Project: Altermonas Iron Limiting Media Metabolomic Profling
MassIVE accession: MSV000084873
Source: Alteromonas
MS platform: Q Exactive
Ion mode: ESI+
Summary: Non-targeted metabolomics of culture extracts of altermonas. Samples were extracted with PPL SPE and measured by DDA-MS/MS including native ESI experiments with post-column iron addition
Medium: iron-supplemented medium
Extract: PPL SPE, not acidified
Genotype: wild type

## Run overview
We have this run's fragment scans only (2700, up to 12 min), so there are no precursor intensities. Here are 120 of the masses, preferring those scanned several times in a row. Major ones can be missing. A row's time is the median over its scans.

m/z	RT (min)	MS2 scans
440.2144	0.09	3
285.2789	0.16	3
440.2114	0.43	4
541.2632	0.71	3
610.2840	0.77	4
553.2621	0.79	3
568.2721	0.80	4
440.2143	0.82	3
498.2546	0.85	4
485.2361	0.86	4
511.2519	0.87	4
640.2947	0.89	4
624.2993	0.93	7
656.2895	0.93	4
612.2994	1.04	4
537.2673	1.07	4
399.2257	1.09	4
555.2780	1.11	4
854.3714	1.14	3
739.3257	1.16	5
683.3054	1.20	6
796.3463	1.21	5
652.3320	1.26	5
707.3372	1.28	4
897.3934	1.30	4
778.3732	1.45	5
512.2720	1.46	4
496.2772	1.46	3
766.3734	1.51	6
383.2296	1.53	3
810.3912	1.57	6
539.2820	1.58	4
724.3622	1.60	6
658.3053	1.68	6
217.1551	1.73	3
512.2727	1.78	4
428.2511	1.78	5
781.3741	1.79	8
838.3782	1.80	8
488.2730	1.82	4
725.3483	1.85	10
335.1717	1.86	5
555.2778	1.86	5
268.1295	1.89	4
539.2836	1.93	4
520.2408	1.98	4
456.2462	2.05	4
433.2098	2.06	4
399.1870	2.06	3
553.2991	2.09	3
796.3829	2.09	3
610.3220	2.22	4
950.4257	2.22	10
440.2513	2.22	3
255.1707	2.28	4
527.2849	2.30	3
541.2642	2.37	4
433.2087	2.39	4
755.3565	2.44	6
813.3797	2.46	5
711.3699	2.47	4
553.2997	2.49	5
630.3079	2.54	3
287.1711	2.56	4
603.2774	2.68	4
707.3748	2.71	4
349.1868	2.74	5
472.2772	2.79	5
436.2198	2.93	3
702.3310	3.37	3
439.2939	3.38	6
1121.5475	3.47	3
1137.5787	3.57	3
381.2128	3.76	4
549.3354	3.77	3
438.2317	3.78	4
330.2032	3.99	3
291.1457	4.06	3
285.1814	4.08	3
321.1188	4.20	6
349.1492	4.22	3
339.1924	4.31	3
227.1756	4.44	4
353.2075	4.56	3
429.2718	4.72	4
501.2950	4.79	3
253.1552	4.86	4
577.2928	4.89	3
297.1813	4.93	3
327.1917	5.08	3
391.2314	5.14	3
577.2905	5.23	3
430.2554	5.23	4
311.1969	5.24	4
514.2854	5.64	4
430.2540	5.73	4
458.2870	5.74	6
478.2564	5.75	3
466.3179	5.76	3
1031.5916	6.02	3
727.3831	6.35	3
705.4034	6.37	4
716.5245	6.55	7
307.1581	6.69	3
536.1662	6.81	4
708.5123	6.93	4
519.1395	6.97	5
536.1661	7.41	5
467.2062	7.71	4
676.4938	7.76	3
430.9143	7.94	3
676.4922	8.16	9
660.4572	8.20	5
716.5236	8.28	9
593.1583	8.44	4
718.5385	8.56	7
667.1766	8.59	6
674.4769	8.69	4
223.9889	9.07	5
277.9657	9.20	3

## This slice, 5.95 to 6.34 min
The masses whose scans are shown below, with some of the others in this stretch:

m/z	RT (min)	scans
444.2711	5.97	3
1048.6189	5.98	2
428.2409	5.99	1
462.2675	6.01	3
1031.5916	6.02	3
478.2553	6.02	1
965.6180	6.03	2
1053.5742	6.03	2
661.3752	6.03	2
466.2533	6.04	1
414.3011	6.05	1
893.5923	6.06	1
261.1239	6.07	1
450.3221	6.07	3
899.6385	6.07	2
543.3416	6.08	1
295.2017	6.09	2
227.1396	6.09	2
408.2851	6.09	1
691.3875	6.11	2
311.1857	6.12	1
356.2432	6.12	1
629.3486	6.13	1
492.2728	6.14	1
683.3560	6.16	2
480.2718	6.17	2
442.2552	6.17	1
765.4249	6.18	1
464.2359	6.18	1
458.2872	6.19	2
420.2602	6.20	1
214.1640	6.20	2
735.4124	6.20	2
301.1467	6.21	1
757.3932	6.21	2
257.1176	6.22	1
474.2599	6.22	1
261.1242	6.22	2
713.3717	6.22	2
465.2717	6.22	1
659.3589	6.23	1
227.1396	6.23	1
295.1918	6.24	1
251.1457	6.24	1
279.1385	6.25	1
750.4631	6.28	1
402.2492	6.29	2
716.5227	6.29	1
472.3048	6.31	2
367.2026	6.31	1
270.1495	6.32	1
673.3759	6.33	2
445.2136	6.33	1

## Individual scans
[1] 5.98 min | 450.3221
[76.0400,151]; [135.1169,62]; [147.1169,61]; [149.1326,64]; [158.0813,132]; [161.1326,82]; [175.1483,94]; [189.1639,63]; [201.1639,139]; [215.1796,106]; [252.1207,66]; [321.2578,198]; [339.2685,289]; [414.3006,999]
Neutral formula C26H43NO5 ([M+H]+); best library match Glycoursodeoxycholic acid, SMILES CC(CCC(=O)NCC(=O)O)C1CCC2C3C(O)CC4CC(O)CCC4(C)C3CCC12C. Ambiguous: glycodeoxycholic acid (CC(CCC(=O)NCC(=O)O)C1CCC2C3CCC4CC(O)CCC4(C)C3CC(O)C12C) fits too. Compound class: Steroids and steroid derivatives.
Peaks:
- 414.3006: C26H40NO3+ loss of 2 H2O
- 339.2685: C24H35O+
- 321.2578: C24H33+
- 215.1796: C16H23+
- 201.1639: C15H21+
- 189.1639: C14H21+
- 175.1483: C13H19+
- 161.1326: C12H17+
- 158.0813: C7H12NO3+
- 149.1326: C11H17+
- 147.1169: C11H15+
- 135.1169: C10H15+
- 76.0400: C2H6NO2+

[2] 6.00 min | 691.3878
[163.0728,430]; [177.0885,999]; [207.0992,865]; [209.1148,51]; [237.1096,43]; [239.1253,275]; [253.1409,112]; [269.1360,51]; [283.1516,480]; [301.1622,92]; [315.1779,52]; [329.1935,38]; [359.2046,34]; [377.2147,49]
Tentative formulas, best first: C32H60NaO14+ 0.28. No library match.

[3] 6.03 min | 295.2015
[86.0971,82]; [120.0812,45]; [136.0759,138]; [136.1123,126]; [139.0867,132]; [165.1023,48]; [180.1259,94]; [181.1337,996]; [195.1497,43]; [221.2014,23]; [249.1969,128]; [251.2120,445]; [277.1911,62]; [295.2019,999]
C16H27N2O3+; most likely C16H26N2O3 as [M+H]+. No structure assigned. (p = 0.85).
Peaks:
- 295.2019: C16H27N2O3+ (precursor)
- 277.1911: C16H25N2O2+ loss of H2O
- 251.2120: C15H27N2O+ loss of CO2
- 249.1969: C15H25N2O+ loss of CH2O2
- 195.1497: C11H19N2O+
- 181.1337: C10H17N2O+
- 165.1023: C9H13N2O+
- 139.0867: C7H11N2O+
- 136.1123: C9H14N+
- 136.0759: C8H10NO+
- 120.0812: C8H10N+
- 86.0971: C5H12N+

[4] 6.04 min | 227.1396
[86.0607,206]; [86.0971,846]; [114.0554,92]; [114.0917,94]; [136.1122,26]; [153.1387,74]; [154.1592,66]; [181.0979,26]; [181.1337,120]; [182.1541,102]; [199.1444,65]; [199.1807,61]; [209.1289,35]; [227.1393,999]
Ion formula C11H19N2O3+; adduct and structure open. (p = 1.00).
Peaks:
- 227.1393: C11H19N2O3+ (precursor)
- 209.1289: C11H17N2O2+ loss of H2O
- 199.1444: C10H19N2O2+ loss of CO
- 181.1337: C10H17N2O+ loss of CH2O2
- 153.1387: C9H17N2+ loss of C2H2O3
- 114.0917: C6H12NO+
- 114.0554: C5H8NO2+
- 86.0971: C5H12N+
- 86.0607: C4H8NO+

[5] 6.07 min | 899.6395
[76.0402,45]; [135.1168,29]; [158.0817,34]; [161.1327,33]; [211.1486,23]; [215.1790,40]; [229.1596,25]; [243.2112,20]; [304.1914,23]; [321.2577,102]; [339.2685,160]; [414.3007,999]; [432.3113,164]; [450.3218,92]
Comes out with scan 1, and together they fit one molecule, C26H43NO5, as [M+H]+ there and [2M+H]+ here. The ion is then C52H87N2O10+.
Peaks:
- 450.3218: C26H44NO5+
- 432.3113: C26H42NO4+
- 414.3007: C26H40NO3+
- 339.2685: C24H35O+
- 321.2577: C24H33+
- 215.1790: C16H23+
- 76.0402: C2H6NO2+

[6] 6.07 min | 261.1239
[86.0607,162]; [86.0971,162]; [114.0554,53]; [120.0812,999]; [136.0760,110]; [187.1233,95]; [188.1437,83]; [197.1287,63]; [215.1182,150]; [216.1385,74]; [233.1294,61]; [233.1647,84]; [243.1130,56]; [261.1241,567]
C14H17N2O3+; most likely C14H16N2O3 as [M+H]+. No structure assigned. (p = 0.96). Class: Carboxylic acids and derivatives.
Possible structures for C14H16N2O3 [M+H]+ (probability):
- cyclo(Phe-4-Hyp), O=C1C(Cc2ccccc2)N=C(O)C2CC(O)CN12 (26%)
- cyclo(-L-Phe-D-6-Hyp), O=C1C(Cc2ccccc2)N=C(O)C2(O)CCCN12 (10%)
- 3S-hydroxylcyclo(S-Pro-S-Phe), O=C1NC(Cc2ccccc2)C(=O)N2C(O)CCC12 (4%)
- not listed (60%)
Peaks:
- 261.1241: C14H17N2O3+ (precursor)
- 243.1130: C14H15N2O2+ loss of H2O
- 233.1294: C13H17N2O2+ loss of CO
- 215.1182: C13H15N2O+ loss of CH2O2
- 187.1233: C12H15N2+ loss of C2H2O3
- 136.0760: C8H10NO+
- 120.0812: C8H10N+
- 114.0554: C5H8NO2+
- 86.0971: C5H12N+
- 86.0607: C4H8NO+

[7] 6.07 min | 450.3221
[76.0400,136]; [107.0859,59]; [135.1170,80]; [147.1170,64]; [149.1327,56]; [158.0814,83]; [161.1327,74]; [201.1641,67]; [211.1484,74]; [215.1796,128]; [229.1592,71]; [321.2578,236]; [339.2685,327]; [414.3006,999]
Glycoursodeoxycholic acid, CC(CCC(=O)NCC(=O)O)C1CCC2C3C(O)CC4CC(O)CCC4(C)C3CCC12C or a close isomer (C26H43NO5, [M+H]+). (p = 0.98). Class: Steroids and steroid derivatives.
Peaks:
- 414.3006: C26H40NO3+ loss of 2 H2O
- 339.2685: C24H35O+
- 321.2578: C24H33+
- 229.1592: C16H21O+
- 215.1796: C16H23+
- 211.1484: C16H19+
- 201.1641: C15H21+
- 161.1327: C12H17+
- 158.0814: C7H12NO3+
- 149.1327: C11H17+
- 147.1170: C11H15+
- 135.1170: C10H15+
- 107.0859: C8H11+
- 76.0400: C2H6NO2+

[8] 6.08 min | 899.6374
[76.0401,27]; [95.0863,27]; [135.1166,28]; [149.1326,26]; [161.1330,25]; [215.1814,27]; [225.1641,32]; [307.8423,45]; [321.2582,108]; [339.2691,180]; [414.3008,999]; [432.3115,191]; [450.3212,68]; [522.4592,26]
Appears at about the same time as scan 1, and the two masses fit one molecule, C26H43NO5, as [M+H]+ there and [2M+H]+ here. So this ion is probably C52H87N2O10+.
Peaks:
- 450.3212: C26H44NO5+
- 432.3115: C26H42NO4+
- 414.3008: C26H40NO3+
- 339.2691: C24H35O+
- 321.2582: C24H33+

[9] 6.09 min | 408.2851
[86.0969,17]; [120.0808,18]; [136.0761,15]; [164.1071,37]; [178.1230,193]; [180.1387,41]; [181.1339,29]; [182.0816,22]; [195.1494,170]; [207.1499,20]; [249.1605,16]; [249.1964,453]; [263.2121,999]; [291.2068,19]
Ion formula C22H38N3O4+; adduct and structure open. (p = 0.96). Class: Carboxylic acids and derivatives.
Peaks:
- 263.2121: C16H27N2O+
- 249.1964: C15H25N2O+
- 195.1494: C11H19N2O+
- 180.1387: C11H18NO+
- 178.1230: C11H16NO+

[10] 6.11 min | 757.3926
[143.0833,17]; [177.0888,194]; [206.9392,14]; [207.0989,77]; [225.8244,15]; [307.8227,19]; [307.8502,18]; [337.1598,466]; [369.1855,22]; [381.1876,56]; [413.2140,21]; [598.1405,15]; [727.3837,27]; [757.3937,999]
Tentative formulas, best first: C43H58NaO10+ 0.34. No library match.

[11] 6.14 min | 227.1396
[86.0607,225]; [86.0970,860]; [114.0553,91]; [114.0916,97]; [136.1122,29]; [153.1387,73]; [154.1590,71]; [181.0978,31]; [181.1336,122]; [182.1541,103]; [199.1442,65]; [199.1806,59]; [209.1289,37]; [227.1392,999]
Ion formula C11H19N2O3+; adduct and structure open. (p = 1.00).
Peaks:
- 227.1392: C11H19N2O3+ (precursor)
- 209.1289: C11H17N2O2+ loss of H2O
- 199.1442: C10H19N2O2+ loss of CO
- 181.1336: C10H17N2O+ loss of CH2O2
- 153.1387: C9H17N2+ loss of C2H2O3
- 114.0916: C6H12NO+
- 114.0553: C5H8NO2+
- 86.0970: C5H12N+
- 86.0607: C4H8NO+

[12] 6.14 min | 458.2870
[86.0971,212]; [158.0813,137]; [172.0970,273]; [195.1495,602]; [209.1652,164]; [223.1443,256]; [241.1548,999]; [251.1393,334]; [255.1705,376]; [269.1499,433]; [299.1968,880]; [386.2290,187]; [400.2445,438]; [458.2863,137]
C22H40N3O7+; most likely C22H39N3O7 as [M+H]+. No structure assigned. This scan alone may not settle the call. (p = 0.73).
Peaks:
- 458.2863: C22H40N3O7+ (precursor)
- 400.2445: C19H34N3O6+ loss of C3H6O
- 386.2290: C18H32N3O6+ loss of C4H8O
- 299.1968: C15H27N2O4+
- 269.1499: C13H21N2O4+
- 255.1705: C13H23N2O3+
- 251.1393: C13H19N2O3+
- 241.1548: C12H21N2O3+
- 223.1443: C12H19N2O2+
- 209.1652: C12H21N2O+
- 195.1495: C11H19N2O+
- 172.0970: C8H14NO3+
- 158.0813: C7H12NO3+
- 86.0971: C5H12N+

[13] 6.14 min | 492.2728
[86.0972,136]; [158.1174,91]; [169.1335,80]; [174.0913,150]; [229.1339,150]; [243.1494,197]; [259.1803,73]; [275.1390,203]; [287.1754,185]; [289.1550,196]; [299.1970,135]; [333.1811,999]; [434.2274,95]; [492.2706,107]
Fragments with one fitting formula: 86.0972 C5H12N+. Tentative formulas, best first: C25H38N3O7+ 0.10. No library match.

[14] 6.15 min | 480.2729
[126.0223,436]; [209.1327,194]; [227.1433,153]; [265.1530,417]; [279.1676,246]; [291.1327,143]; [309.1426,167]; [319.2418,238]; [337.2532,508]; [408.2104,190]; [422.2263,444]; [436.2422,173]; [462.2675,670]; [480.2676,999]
Formula: undetermined. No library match.

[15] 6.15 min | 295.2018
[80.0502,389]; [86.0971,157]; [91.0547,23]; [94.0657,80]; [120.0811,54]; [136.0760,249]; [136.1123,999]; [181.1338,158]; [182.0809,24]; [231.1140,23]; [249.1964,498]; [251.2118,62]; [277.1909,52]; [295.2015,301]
C16H27N2O3+; most likely C16H26N2O3 as [M+H]+. No structure assigned. This scan alone may not settle the call. (p = 0.73).
Peaks:
- 295.2015: C16H27N2O3+ (precursor)
- 277.1909: C16H25N2O2+ loss of H2O
- 251.2118: C15H27N2O+ loss of CO2
- 249.1964: C15H25N2O+ loss of CH2O2
- 181.1338: C10H17N2O+
- 136.1123: C9H14N+
- 136.0760: C8H10NO+
- 120.0811: C8H10N+
- 94.0657: C6H8N+
- 86.0971: C5H12N+
- 80.0502: C5H6N+

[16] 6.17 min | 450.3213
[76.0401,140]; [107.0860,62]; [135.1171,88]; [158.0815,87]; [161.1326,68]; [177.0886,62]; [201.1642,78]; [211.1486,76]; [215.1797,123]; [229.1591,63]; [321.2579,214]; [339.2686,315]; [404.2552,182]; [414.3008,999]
Glycoursodeoxycholic acid, CC(CCC(=O)NCC(=O)O)C1CCC2C3C(O)CC4CC(O)CCC4(C)C3CCC12C or a close isomer (C26H43NO5, [M+H]+). (p = 0.97). Class: Steroids and steroid derivatives.
Peaks:
- 414.3008: C26H40NO3+ loss of 2 H2O
- 404.2552: C24H36O5+•
- 339.2686: C24H35O+
- 321.2579: C24H33+
- 229.1591: C16H21O+
- 215.1797: C16H23+
- 211.1486: C16H19+
- 201.1642: C15H21+
- 161.1326: C12H17+
- 158.0815: C7H12NO3+
- 135.1171: C10H15+
- 107.0860: C8H11+
- 76.0401: C2H6NO2+

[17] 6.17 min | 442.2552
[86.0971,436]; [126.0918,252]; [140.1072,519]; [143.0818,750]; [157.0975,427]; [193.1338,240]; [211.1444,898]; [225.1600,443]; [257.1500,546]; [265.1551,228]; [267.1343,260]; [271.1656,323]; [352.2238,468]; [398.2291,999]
Ion formula C21H36N3O7+; adduct and structure open. (p = 0.93).
Peaks:
- 398.2291: C19H32N3O6+ loss of C2H4O
- 352.2238: C18H30N3O4+ loss of C3H6O3
- 271.1656: C13H23N2O4+
- 267.1343: C13H19N2O4+
- 265.1551: C14H21N2O3+
- 257.1500: C12H21N2O4+
- 225.1600: C12H21N2O2+
- 211.1444: C11H19N2O2+
- 193.1338: C11H17N2O+
- 157.0975: C7H13N2O2+
- 143.0818: C6H11N2O2+
- 140.1072: C8H14NO+
- 126.0918: C7H12NO+
- 86.0971: C5H12N+

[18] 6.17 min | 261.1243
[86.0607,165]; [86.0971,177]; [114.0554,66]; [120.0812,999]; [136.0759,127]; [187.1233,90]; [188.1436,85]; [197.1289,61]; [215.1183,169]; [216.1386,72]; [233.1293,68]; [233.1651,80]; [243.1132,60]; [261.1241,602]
C14H17N2O3+; most likely C14H16N2O3 as [M+H]+. No structure assigned. (p = 0.96). Class: Carboxylic acids and derivatives.
Possible structures for C14H16N2O3 [M+H]+ (probability):
- cyclo(Phe-4-Hyp), O=C1C(Cc2ccccc2)N=C(O)C2CC(O)CN12 (26%)
- cyclo(-L-Phe-D-6-Hyp), O=C1C(Cc2ccccc2)N=C(O)C2(O)CCCN12 (10%)
- 3S-hydroxylcyclo(S-Pro-S-Phe), O=C1NC(Cc2ccccc2)C(=O)N2C(O)CCC12 (4%)
- not listed (60%)
Peaks:
- 261.1241: C14H17N2O3+ (precursor)
- 243.1132: C14H15N2O2+ loss of H2O
- 233.1293: C13H17N2O2+ loss of CO
- 215.1183: C13H15N2O+ loss of CH2O2
- 187.1233: C12H15N2+ loss of C2H2O3
- 136.0759: C8H10NO+
- 120.0812: C8H10N+
- 114.0554: C5H8NO2+
- 86.0971: C5H12N+
- 86.0607: C4H8NO+

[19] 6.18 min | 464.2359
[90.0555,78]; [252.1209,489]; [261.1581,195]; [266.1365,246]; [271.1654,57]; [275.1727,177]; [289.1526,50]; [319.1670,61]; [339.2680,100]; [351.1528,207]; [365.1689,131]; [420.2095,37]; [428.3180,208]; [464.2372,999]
Ion formula probably C21H35N3NaO7+. This ion alone may not settle the call. (p = 0.85).
Peaks:
- 464.2372: C21H35N3NaO7+ (precursor)
- 420.2095: C19H31N3NaO6+ loss of C2H4O
- 365.1689: C16H26N2NaO6+ loss of C5H9NO
- 351.1528: C15H24N2NaO6+
- 289.1526: C14H22N2NaO3+
- 275.1727: C14H24N2NaO2+
- 271.1654: C13H23N2O4+
- 261.1581: C13H22N2NaO2+
- 252.1209: C11H19NNaO4+
- 90.0555: C3H8NO2+

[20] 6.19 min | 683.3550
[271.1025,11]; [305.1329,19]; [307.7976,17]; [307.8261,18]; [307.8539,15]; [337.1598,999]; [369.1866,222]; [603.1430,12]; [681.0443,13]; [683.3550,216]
Tentative formulas, best first: C37H51N2O10+ 0.12. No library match.

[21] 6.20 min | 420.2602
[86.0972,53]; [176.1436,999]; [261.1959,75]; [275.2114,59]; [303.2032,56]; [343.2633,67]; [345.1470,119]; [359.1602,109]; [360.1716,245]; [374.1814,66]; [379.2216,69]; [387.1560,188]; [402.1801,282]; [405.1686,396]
Ion formula probably C20H38NO8+. This ion alone may not settle the call.

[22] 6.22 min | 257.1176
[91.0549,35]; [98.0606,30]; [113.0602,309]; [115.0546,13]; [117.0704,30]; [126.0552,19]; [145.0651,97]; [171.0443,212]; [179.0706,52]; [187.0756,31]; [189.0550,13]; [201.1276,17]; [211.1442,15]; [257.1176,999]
Ion formula C16H17O3+; adduct and structure open. (p = 1.00). Class: Pyrans.
Peaks:
- 257.1176: C16H17O3+ (precursor)
- 201.1276: C14H17O+ loss of C2O2
- 189.0550: C11H9O3+ loss of C5H8
- 187.0756: C12H11O2+ loss of C4H6O
- 179.0706: C10H11O3+ loss of C6H6
- 171.0443: C11H7O2+ loss of C5H10O
- 145.0651: C10H9O+
- 117.0704: C9H9+
- 115.0546: C9H7+
- 113.0602: C6H9O2+
- 91.0549: C7H7+

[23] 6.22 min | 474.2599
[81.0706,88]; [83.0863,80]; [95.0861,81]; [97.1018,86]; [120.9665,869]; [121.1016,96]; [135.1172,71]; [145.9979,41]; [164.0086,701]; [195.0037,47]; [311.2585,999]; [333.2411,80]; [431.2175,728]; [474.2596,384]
C21H42NNaO7P+; most likely C21H42NO7P as [M+Na]+. No structure assigned. (p = 0.99). Class: Glycerophospholipids.
Peaks:
- 474.2596: C21H42NNaO7P+ (precursor)
- 431.2175: C19H37NaO7P+ loss of C2H5N
- 333.2411: C19H34NaO3+
- 311.2585: C19H35O3+
- 195.0037: C3H9NaO6P+
- 164.0086: C2H8NNaO4P+
- 145.9979: C2H6NNaO3P+
- 135.1172: C10H15+
- 121.1016: C9H13+
- 97.1018: C7H13+
- 95.0861: C7H11+
- 83.0863: C6H11+
- 81.0706: C6H9+

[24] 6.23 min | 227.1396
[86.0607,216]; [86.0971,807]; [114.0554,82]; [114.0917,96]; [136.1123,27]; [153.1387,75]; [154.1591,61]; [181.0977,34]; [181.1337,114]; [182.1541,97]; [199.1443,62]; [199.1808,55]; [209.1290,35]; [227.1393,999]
Ion formula C11H19N2O3+; adduct and structure open. (p = 1.00). Class: Carboxylic acids and derivatives.
Peaks:
- 227.1393: C11H19N2O3+ (precursor)
- 209.1290: C11H17N2O2+ loss of H2O
- 199.1443: C10H19N2O2+ loss of CO
- 181.1337: C10H17N2O+ loss of CH2O2
- 181.0977: C9H13N2O2+ loss of C2H6O
- 153.1387: C9H17N2+ loss of C2H2O3
- 114.0917: C6H12NO+
- 114.0554: C5H8NO2+
- 86.0971: C5H12N+
- 86.0607: C4H8NO+

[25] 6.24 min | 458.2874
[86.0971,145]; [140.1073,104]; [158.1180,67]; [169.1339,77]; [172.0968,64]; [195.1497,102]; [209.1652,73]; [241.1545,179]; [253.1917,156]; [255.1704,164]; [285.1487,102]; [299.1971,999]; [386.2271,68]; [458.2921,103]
C22H40N3O7+; most likely C22H39N3O7 as [M+H]+. No structure assigned. (p = 0.78).
Peaks:
- 458.2921: C22H40N3O7+ (precursor)
- 386.2271: C18H32N3O6+ loss of C4H8O
- 299.1971: C15H27N2O4+
- 255.1704: C13H23N2O3+
- 253.1917: C14H25N2O2+
- 241.1545: C12H21N2O3+
- 209.1652: C12H21N2O+
- 195.1497: C11H19N2O+
- 172.0968: C8H14NO3+
- 169.1339: C9H17N2O+
- 158.1180: C8H16NO2+
- 140.1073: C8H14NO+
- 86.0971: C5H12N+

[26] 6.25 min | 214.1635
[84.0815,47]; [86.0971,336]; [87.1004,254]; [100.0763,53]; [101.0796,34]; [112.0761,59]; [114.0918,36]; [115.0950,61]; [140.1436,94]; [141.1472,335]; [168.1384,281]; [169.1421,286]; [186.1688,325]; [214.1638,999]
Neutral losses: CO to 186.1688, CH3NO to 169.1421. Fragments with one fitting formula: 140.1436 C9H18N+, 86.0971 C5H12N+, 84.0815 C5H10N+. Often a marker: 86.0971 (leucine or isoleucine immonium); isomers are possible. Formula: undetermined. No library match.

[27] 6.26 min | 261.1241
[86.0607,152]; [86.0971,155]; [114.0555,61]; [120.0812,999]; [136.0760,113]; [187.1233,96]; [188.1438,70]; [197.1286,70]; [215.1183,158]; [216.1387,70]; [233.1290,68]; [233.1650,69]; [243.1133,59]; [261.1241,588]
C14H17N2O3+; most likely C14H16N2O3 as [M+H]+. No structure assigned. (p = 0.96). Class: Carboxylic acids and derivatives.
Possible structures for C14H16N2O3 [M+H]+ (probability):
- cyclo(Phe-4-Hyp), O=C1C(Cc2ccccc2)N=C(O)C2CC(O)CN12 (26%)
- cyclo(-L-Phe-D-6-Hyp), O=C1C(Cc2ccccc2)N=C(O)C2(O)CCCN12 (10%)
- 3S-hydroxylcyclo(S-Pro-S-Phe), O=C1NC(Cc2ccccc2)C(=O)N2C(O)CCC12 (4%)
- not listed (60%)
Peaks:
- 261.1241: C14H17N2O3+ (precursor)
- 243.1133: C14H15N2O2+ loss of H2O
- 233.1290: C13H17N2O2+ loss of CO
- 215.1183: C13H15N2O+ loss of CH2O2
- 187.1233: C12H15N2+ loss of C2H2O3
- 136.0760: C8H10NO+
- 120.0812: C8H10N+
- 114.0555: C5H8NO2+
- 86.0971: C5H12N+
- 86.0607: C4H8NO+

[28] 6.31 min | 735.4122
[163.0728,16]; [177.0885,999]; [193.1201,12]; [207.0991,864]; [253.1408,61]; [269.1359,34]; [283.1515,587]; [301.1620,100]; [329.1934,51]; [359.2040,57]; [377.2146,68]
Tentative formulas, best first: C41H60NaO10+ 0.10. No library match.

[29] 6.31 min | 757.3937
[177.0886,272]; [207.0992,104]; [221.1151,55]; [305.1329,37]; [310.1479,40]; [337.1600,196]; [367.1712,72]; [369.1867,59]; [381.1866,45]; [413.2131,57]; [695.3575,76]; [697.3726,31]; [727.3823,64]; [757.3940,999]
Neutral losses: CH2O to 727.3823, C2H4O2 to 697.3726. Tentative formulas, best first: C43H58NaO10+ 0.11. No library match.

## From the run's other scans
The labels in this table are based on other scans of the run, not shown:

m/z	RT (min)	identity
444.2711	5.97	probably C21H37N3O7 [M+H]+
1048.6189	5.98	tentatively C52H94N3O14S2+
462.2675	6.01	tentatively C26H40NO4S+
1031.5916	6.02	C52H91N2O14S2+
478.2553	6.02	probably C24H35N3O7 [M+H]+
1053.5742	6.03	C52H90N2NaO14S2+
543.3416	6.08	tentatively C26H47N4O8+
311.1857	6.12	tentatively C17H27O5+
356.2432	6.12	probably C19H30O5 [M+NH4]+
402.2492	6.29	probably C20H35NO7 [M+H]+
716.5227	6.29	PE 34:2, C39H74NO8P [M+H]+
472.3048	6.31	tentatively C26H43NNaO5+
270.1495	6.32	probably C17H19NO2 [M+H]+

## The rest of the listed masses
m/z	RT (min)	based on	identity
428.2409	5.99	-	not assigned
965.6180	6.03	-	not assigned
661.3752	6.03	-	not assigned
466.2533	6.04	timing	probably [M+Na]+ of the molecule that gives 444.2711 (C21H37N3O7)
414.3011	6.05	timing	probably [M+H-2H2O]+ of the molecule that gives 450.3221 (putatively Glycoursodeoxycholic acid or an isomer)
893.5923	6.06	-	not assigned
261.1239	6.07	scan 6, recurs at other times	probably C14H16N2O3 [M+H]+ (perhaps background, or a peak's tail)
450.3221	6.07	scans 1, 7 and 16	putatively Glycoursodeoxycholic acid or an isomer, C26H43NO5 [M+H]+
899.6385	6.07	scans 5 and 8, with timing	probably [2M+H]+ of the molecule that gives 450.3221 (putatively Glycoursodeoxycholic acid or an isomer)
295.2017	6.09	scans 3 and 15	probably C16H26N2O3 [M+H]+
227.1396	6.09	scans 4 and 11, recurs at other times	C11H19N2O3+ (perhaps background, or a peak's tail)
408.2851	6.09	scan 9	C22H38N3O4+
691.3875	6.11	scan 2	not assigned
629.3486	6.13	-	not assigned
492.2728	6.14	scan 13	not assigned
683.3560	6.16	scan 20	not assigned
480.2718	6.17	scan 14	not assigned
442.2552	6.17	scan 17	C21H36N3O7+
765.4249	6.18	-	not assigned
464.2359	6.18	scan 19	tentatively C21H35N3NaO7+
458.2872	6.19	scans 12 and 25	probably C22H39N3O7 [M+H]+
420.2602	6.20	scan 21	tentatively C20H38NO8+
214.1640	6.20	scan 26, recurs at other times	not assigned (perhaps background, or a peak's tail)
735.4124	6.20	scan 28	not assigned
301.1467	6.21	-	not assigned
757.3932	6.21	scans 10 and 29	not assigned
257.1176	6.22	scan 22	C16H17O3+
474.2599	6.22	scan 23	probably C21H42NO7P [M+Na]+
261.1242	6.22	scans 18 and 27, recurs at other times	probably C14H16N2O3 [M+H]+ (perhaps background, or a peak's tail)
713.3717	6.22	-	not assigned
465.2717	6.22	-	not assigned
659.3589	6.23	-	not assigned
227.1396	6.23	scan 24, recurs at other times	C11H19N2O3+ (perhaps background, or a peak's tail)
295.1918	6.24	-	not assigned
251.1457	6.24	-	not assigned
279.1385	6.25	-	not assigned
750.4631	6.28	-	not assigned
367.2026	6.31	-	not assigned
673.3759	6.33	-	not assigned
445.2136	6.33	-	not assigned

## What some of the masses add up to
- At 5.97 min, 2 masses probably come from one molecule, C21H37N3O7: 444.2711 [M+H]+ and 466.2533 [M+Na]+.
- At 6.07 min, 3 masses probably come from one molecule, putatively Glycoursodeoxycholic acid or an isomer (C26H43NO5): 450.3221 [M+H]+, 414.3011 [M+H-2H2O]+ and 899.6385 [2M+H]+.